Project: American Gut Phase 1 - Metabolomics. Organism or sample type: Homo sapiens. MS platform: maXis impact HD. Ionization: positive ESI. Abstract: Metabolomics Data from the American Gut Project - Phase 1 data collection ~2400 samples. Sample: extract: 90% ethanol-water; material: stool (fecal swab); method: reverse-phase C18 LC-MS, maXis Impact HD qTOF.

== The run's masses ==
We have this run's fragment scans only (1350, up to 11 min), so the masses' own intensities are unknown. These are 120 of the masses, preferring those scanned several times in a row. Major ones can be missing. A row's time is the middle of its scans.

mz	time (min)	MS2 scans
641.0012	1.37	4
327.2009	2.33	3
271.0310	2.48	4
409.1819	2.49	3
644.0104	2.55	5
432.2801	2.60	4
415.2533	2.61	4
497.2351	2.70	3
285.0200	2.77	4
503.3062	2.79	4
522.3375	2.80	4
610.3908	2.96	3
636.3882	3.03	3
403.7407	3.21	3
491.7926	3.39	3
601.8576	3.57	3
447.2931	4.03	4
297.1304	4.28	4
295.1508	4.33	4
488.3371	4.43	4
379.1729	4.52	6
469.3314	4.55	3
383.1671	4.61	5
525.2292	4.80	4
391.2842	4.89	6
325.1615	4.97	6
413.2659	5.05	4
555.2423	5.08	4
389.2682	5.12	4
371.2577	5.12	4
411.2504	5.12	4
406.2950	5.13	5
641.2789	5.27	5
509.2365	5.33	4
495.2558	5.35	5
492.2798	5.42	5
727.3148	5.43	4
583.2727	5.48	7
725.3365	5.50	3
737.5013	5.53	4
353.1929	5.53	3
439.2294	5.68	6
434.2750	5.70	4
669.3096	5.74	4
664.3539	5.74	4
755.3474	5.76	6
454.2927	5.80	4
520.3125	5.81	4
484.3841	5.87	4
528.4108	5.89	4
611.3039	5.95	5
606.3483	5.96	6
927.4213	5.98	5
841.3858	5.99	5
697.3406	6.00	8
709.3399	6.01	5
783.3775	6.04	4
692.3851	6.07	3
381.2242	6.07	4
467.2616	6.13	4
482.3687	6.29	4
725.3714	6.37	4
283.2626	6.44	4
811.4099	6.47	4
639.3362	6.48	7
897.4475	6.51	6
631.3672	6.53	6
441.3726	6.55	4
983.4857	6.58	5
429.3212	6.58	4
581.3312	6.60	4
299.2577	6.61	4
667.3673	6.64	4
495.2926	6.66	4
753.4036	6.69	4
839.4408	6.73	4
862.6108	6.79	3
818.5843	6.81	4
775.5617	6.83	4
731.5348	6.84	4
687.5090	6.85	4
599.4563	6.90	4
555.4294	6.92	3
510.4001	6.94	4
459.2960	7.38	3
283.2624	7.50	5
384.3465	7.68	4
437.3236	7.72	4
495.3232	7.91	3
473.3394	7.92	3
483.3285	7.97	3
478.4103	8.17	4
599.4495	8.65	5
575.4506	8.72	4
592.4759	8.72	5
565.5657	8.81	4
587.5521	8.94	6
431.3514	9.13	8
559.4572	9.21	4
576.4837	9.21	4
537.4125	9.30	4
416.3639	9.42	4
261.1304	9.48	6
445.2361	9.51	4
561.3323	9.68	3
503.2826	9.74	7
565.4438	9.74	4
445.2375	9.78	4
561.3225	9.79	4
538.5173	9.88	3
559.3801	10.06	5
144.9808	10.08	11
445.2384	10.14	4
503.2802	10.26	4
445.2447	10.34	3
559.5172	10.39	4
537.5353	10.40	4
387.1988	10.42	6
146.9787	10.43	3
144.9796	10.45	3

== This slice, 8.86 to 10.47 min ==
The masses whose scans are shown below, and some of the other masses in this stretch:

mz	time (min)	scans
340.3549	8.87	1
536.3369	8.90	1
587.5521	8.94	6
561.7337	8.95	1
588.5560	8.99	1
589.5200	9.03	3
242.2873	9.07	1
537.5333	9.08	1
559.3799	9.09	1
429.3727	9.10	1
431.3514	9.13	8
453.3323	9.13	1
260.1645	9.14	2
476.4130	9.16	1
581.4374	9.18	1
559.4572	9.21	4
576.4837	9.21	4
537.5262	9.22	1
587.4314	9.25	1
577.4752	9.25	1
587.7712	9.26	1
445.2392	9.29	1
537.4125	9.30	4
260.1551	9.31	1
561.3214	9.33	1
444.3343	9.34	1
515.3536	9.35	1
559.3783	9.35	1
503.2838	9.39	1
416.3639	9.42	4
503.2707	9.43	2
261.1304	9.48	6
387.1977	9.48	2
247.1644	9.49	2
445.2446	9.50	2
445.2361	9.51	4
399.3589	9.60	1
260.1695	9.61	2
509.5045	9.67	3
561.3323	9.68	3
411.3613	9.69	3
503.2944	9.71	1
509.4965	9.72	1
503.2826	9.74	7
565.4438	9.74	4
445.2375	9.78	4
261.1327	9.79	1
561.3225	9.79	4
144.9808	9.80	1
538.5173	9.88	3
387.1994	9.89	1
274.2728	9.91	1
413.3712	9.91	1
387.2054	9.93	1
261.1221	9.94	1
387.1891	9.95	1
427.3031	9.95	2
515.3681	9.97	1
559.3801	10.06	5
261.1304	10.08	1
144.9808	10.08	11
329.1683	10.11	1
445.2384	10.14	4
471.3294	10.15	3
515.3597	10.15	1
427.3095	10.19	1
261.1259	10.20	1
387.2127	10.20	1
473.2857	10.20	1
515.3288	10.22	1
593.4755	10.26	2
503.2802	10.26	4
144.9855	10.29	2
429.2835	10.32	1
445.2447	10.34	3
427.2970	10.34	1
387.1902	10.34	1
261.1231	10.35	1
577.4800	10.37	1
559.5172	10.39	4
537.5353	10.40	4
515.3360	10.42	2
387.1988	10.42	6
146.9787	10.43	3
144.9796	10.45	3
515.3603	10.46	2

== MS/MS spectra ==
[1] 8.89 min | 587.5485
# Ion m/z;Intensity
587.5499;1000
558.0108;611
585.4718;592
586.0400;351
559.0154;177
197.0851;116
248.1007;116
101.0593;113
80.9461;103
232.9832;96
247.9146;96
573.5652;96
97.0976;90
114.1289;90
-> Tentative composition C36H72N2NaO2+. This ion alone may not settle the call.

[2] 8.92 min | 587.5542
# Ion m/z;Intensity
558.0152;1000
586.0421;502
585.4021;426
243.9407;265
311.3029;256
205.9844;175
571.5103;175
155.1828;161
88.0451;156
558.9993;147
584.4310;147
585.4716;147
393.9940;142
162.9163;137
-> Formula: undetermined. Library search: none.

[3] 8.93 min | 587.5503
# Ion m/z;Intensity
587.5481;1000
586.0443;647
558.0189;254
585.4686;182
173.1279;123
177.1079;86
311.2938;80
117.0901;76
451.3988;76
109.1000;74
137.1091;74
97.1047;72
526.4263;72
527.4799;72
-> Tentative composition C36H72N2NaO2+. This ion alone may not settle the call.

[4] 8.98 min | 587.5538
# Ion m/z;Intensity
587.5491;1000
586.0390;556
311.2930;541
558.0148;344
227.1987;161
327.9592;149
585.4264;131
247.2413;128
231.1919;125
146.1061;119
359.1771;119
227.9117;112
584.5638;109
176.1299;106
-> Formula: undetermined. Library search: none.

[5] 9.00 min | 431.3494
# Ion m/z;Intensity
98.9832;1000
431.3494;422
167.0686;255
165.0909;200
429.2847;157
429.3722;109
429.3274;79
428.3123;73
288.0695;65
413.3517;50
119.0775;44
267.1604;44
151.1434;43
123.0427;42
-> Tentative composition C28H47O3+. A better scan would help confirm this. Some main peaks are unassigned, so the spectrum may be mixed.

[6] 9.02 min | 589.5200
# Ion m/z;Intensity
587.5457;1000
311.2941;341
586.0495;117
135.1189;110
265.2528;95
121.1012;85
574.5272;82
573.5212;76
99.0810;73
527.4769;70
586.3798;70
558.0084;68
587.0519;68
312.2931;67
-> Tentative composition C38H69O4+. Some main peaks are unassigned, so the spectrum may be mixed.

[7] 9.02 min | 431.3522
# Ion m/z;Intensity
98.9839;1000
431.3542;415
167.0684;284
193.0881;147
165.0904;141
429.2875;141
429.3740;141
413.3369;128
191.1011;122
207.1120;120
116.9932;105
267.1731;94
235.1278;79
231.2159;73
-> Tentative composition C28H47O3+. Some main peaks are unassigned, so the spectrum may be mixed.

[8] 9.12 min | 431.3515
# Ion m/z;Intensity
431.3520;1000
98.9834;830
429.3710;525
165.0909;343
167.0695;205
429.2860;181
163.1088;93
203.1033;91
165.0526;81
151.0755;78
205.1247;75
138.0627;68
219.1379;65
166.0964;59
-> Tentative composition C28H47O3+. A better scan would help confirm this.

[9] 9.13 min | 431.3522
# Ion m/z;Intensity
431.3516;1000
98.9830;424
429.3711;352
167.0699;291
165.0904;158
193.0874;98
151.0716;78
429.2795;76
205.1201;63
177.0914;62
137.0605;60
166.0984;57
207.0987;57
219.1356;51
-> Tentative composition C28H47O3+. A better scan would help confirm this.

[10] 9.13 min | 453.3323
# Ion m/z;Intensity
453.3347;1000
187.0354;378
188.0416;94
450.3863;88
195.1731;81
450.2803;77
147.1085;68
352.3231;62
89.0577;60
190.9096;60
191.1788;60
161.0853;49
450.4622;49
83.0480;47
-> Tentative composition C23H50O6P+. A better scan would help confirm this.

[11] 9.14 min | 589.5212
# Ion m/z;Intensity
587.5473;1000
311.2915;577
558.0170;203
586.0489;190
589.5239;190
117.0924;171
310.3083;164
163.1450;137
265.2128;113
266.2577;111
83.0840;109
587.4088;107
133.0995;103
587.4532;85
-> Tentative composition C38H69O4+. A better scan would help confirm this. Some main peaks are unassigned, so the spectrum may be mixed.

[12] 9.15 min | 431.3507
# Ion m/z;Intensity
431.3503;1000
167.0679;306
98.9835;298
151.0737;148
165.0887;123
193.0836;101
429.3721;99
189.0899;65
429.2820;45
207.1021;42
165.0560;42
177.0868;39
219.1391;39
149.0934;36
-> Tentative composition C28H47O3+. A better scan would help confirm this.

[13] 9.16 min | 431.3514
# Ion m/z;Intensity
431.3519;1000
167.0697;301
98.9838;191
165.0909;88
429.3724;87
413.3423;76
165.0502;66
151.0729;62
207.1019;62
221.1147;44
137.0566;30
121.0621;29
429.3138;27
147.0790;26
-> Tentative composition C28H47O3+. A better scan would help confirm this.
Peak formulas, by exact mass:
165.0909 C10H13O2+
167.0697 C9H11O3+
207.1019 C12H15O3+
413.3423 C28H45O2+ (H2O lost)
431.3519 C28H47O3+ precursor

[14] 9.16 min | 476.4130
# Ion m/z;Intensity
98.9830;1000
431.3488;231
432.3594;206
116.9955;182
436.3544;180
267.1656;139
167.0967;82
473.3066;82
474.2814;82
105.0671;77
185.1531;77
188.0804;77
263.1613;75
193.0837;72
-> Tentative composition C30H54NO3+. A better scan would help confirm this. Some main peaks are unassigned, so the spectrum may be mixed.

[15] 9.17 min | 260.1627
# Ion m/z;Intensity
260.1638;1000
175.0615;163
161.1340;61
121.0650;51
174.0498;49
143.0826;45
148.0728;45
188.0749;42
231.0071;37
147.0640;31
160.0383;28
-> Tentative composition C16H22NO2+. A better scan would help confirm this.

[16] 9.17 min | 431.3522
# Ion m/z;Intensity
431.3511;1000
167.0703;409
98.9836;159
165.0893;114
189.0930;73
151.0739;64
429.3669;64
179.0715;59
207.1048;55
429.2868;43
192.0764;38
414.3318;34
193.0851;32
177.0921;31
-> Tentative composition C28H47O3+. A better scan would help confirm this.

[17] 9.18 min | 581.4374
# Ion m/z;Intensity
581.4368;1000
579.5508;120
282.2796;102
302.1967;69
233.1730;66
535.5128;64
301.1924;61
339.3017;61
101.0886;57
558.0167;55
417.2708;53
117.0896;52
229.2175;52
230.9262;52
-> Tentative composition C32H62NaO7+. This ion alone may not settle the call.

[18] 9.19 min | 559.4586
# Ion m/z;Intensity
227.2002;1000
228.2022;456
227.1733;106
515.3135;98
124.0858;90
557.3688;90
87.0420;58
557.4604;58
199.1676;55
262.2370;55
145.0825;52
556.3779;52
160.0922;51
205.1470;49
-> C32H63O7+; most likely C32H62O7 as [M+H]+. No structure assigned. A better scan would help confirm this.
Peak formulas, by exact mass:
227.2002 C14H27O2+
Chance of each structure:
CCCCCCCCCCCC(=O)OCCOCCOCCOCCOC(=O)CCCCCCCCCCC as [M+H]+ 0.38
CCCCCCCCCCCC(=O)OCCOCCOCCOCCOCCOCCOCCCCCCCC as [M+H-H2O]+ 0.10
not listed 0.52

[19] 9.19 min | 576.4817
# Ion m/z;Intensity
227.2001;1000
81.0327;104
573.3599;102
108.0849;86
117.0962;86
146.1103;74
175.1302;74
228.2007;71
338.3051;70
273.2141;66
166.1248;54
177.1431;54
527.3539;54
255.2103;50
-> Comes out with scan 18, and together they fit one molecule, C32H62O7, as [M+H]+ there and [M+NH4]+ here. So this ion is probably C32H66NO7+.
Peak formulas, by exact mass:
81.0327 C5H5O+
227.2001 C14H27O2+
255.2103 C19H27+
Chance of each structure for C32H62O7 [M+NH4]+:
CCCCCCCCCCCC(=O)OCCOCCOCCOCCOC(=O)CCCCCCCCCCC 0.24
not listed 0.76

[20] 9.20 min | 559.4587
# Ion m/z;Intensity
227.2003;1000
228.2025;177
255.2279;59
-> Composition C32H63O7+; not identified further. A better scan would help confirm this.
Peak formulas, by exact mass:
227.2003 C14H27O2+

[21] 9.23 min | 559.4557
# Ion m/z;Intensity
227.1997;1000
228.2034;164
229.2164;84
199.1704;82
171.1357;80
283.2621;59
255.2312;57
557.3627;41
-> C32H63O7+; most likely C32H62O7 as [M+H]+. No structure assigned. A better scan would help confirm this.
Peak formulas, by exact mass:
227.1997 C14H27O2+
229.2164 C14H29O2+
255.2312 C16H31O2+
283.2621 C18H35O2+
Chance of each structure:
CCCCCCCCCCCC(=O)OCCOCCOCCOCCOC(=O)CCCCCCCCCCC as [M+H]+ 0.45
CCCCCCCCCCCC(=O)OCCOCCOCCOCCOCCOCCOCCCCCCCC as [M+H-H2O]+ 0.07
not listed 0.48

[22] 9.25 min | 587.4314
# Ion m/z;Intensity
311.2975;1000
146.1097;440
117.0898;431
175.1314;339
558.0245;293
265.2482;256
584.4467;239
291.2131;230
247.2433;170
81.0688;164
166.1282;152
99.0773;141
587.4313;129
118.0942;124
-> Formula: undetermined. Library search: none.

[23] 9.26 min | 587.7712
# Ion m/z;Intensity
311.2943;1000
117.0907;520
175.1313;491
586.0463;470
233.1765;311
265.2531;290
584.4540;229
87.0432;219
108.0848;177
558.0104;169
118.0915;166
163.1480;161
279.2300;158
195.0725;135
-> By mass alone: 163.1480 C12H19+, 87.0432 C4H7O2+. Formula: undetermined. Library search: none.

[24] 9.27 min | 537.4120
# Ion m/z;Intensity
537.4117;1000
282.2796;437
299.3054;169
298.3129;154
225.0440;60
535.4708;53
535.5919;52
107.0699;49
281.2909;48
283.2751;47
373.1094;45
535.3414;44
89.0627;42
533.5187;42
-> Tentative composition C30H58NaO6+. This ion alone may not settle the call.

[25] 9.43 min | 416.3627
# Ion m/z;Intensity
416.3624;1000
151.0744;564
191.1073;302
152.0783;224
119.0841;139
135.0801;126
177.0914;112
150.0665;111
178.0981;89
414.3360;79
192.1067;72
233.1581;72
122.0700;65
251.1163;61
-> Formula: undetermined. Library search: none.

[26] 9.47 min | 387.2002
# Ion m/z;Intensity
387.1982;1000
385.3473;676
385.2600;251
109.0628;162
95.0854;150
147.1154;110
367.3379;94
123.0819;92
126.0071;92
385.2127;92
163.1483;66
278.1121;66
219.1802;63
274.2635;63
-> By mass alone: 163.1483 C12H19+, 95.0854 C7H11+. Formula: undetermined. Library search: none.

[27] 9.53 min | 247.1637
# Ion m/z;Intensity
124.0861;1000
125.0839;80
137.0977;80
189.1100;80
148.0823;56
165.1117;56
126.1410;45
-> Tentative composition C11H23N2O4+. A better scan would help confirm this. Some main peaks are unassigned, so the spectrum may be mixed.

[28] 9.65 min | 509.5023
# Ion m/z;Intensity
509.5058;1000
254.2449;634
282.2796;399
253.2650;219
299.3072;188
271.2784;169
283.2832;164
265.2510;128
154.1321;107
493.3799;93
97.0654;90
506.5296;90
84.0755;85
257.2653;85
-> Tentative composition C32H65N2O2+. A better scan would help confirm this.

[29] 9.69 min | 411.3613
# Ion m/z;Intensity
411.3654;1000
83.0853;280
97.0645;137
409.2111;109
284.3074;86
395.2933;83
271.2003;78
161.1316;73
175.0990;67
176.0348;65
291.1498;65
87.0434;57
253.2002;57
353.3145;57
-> By mass alone: 161.1316 C12H17+, 87.0434 C4H7O2+, 83.0853 C6H11+. Formula: undetermined. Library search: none.

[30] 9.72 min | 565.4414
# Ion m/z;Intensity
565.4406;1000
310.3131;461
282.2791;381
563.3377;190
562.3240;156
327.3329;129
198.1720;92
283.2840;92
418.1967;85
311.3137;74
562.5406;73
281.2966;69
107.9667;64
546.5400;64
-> Tentative composition C32H62NaO6+. This ion alone may not settle the call. Some main peaks are unassigned, so the spectrum may be mixed.

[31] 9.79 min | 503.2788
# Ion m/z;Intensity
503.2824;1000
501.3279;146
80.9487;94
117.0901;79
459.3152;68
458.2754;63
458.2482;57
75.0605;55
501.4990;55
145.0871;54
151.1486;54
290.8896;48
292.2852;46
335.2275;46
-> By mass alone: 151.1486 C11H19+. Formula: undetermined. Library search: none.

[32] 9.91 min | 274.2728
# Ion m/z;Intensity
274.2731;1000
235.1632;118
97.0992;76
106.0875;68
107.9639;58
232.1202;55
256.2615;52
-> Tentative composition C16H36NO2+. A better scan would help confirm this.

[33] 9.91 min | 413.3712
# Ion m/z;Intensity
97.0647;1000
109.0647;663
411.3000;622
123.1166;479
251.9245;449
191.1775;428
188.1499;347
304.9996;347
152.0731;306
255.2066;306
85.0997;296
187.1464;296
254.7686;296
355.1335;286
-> By mass alone: 123.1166 C9H15+. Formula: undetermined. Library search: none.

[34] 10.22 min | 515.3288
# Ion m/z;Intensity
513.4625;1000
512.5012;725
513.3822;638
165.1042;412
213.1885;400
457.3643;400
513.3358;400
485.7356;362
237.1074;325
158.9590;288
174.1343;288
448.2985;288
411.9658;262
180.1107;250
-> By mass alone: 174.1343 C6H16N5O+. Formula: undetermined. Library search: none.

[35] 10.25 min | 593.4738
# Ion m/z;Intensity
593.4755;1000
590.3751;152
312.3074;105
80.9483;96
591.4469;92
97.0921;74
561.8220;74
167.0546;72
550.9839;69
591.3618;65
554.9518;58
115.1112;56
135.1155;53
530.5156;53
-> Tentative composition C36H65O6+. A better scan would help confirm this.

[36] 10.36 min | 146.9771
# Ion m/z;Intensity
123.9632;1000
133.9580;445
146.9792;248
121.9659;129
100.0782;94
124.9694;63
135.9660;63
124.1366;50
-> Reads as inorganic or metal-containing ion.

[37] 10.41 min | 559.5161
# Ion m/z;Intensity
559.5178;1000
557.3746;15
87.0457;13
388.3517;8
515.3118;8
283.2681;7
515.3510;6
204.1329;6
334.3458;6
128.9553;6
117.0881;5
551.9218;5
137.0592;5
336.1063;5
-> Tentative composition C34H68N2NaO2+. This ion alone may not settle the call.

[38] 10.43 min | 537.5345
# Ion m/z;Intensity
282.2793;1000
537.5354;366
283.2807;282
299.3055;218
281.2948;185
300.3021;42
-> Tentatively N-[2-(hexadecanoylamino)ethyl]hexadecanamide, CCCCCCCCCCCCCCCC(=O)NCCNC(=O)CCCCCCCCCCCCCCC or a related isomer (C34H68N2O2, [M+H]+).
Peak formulas, by exact mass:
281.2948 C18H37N2+
282.2793 C18H36NO+
299.3055 C18H39N2O+
537.5354 C34H69N2O2+ precursor

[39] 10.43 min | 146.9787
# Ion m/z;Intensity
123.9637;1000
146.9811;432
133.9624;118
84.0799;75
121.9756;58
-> Reads as inorganic or metal-containing ion.

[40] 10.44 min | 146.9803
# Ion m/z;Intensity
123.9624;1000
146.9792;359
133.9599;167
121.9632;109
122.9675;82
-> Reads as inorganic or metal-containing ion.

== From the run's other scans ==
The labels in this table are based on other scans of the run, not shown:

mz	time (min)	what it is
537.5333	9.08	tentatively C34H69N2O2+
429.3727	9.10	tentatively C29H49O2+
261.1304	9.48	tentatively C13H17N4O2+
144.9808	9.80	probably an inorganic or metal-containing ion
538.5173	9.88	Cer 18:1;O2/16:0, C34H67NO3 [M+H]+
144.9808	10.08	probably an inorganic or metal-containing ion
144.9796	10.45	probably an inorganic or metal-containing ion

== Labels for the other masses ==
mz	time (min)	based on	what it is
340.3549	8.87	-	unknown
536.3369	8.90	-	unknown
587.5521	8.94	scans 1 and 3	tentatively C36H72N2NaO2+
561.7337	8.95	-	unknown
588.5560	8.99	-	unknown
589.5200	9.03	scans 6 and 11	tentatively C38H69O4+ (the spectrum may be mixed)
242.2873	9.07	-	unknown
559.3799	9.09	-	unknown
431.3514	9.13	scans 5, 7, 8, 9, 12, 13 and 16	tentatively C28H47O3+ (the spectrum may be mixed)
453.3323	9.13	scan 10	tentatively C23H50O6P+
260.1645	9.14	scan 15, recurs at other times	tentatively C16H22NO2+ (perhaps background, or a peak's tail)
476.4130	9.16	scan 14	tentatively C30H54NO3+ (the spectrum may be mixed)
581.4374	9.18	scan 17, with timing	probably [M+Na]+ of the molecule that gives 559.4572 (C32H62O7)
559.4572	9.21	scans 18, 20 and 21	probably C32H62O7 [M+H]+
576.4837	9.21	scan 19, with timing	probably [M+NH4]+ of the molecule that gives 559.4572 (C32H62O7)
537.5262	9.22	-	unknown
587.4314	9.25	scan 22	unknown
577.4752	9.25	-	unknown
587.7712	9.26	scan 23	unknown
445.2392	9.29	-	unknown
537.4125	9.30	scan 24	tentatively C30H58NaO6+
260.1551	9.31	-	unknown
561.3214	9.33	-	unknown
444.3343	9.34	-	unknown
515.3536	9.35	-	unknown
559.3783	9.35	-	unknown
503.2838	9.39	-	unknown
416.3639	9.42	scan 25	unknown
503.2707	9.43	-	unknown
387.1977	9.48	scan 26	unknown
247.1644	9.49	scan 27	tentatively C11H23N2O4+ (the spectrum may be mixed)
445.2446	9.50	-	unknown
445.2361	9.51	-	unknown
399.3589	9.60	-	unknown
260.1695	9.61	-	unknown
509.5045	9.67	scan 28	tentatively C32H65N2O2+
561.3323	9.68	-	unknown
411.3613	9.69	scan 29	unknown
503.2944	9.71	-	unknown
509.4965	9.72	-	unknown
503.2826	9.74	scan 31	unknown
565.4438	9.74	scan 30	tentatively C32H62NaO6+ (the spectrum may be mixed)
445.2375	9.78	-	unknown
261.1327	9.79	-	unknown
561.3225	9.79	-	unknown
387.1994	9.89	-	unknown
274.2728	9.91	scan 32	tentatively C16H36NO2+
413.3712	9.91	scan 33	unknown
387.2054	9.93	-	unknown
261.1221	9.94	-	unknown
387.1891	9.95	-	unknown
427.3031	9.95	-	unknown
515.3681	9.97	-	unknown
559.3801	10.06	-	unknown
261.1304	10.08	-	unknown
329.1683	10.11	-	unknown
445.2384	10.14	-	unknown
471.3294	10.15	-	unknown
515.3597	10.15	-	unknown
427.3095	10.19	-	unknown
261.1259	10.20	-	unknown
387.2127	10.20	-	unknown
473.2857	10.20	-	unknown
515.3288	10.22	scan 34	unknown
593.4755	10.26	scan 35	tentatively C36H65O6+
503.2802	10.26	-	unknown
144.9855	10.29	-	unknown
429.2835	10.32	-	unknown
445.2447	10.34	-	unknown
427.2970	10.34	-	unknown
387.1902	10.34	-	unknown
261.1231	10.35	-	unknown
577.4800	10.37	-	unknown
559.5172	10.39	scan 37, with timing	probably [M+Na]+ of the molecule that gives 537.5353 (tentatively N-[2-(hexadecanoylamino)ethyl]hexadecanamide or an isomer), usually a lab contaminant
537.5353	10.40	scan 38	tentatively N-[2-(hexadecanoylamino)ethyl]hexadecanamide or an isomer, C34H68N2O2 [M+H]+, usually a lab contaminant
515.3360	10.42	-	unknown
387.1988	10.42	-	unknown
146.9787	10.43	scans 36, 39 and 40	probably an inorganic or metal-containing ion
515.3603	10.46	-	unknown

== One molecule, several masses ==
- At 9.21 min, 3 masses probably come from one molecule, C32H62O7: 559.4572 [M+H]+, 581.4374 [M+Na]+ and 576.4837 [M+NH4]+.
- At 10.40 min, 2 masses probably come from one molecule, tentatively N-[2-(hexadecanoylamino)ethyl]hexadecanamide or an isomer (C34H68N2O2), usually a lab contaminant: 537.5353 [M+H]+ and 559.5172 [M+Na]+.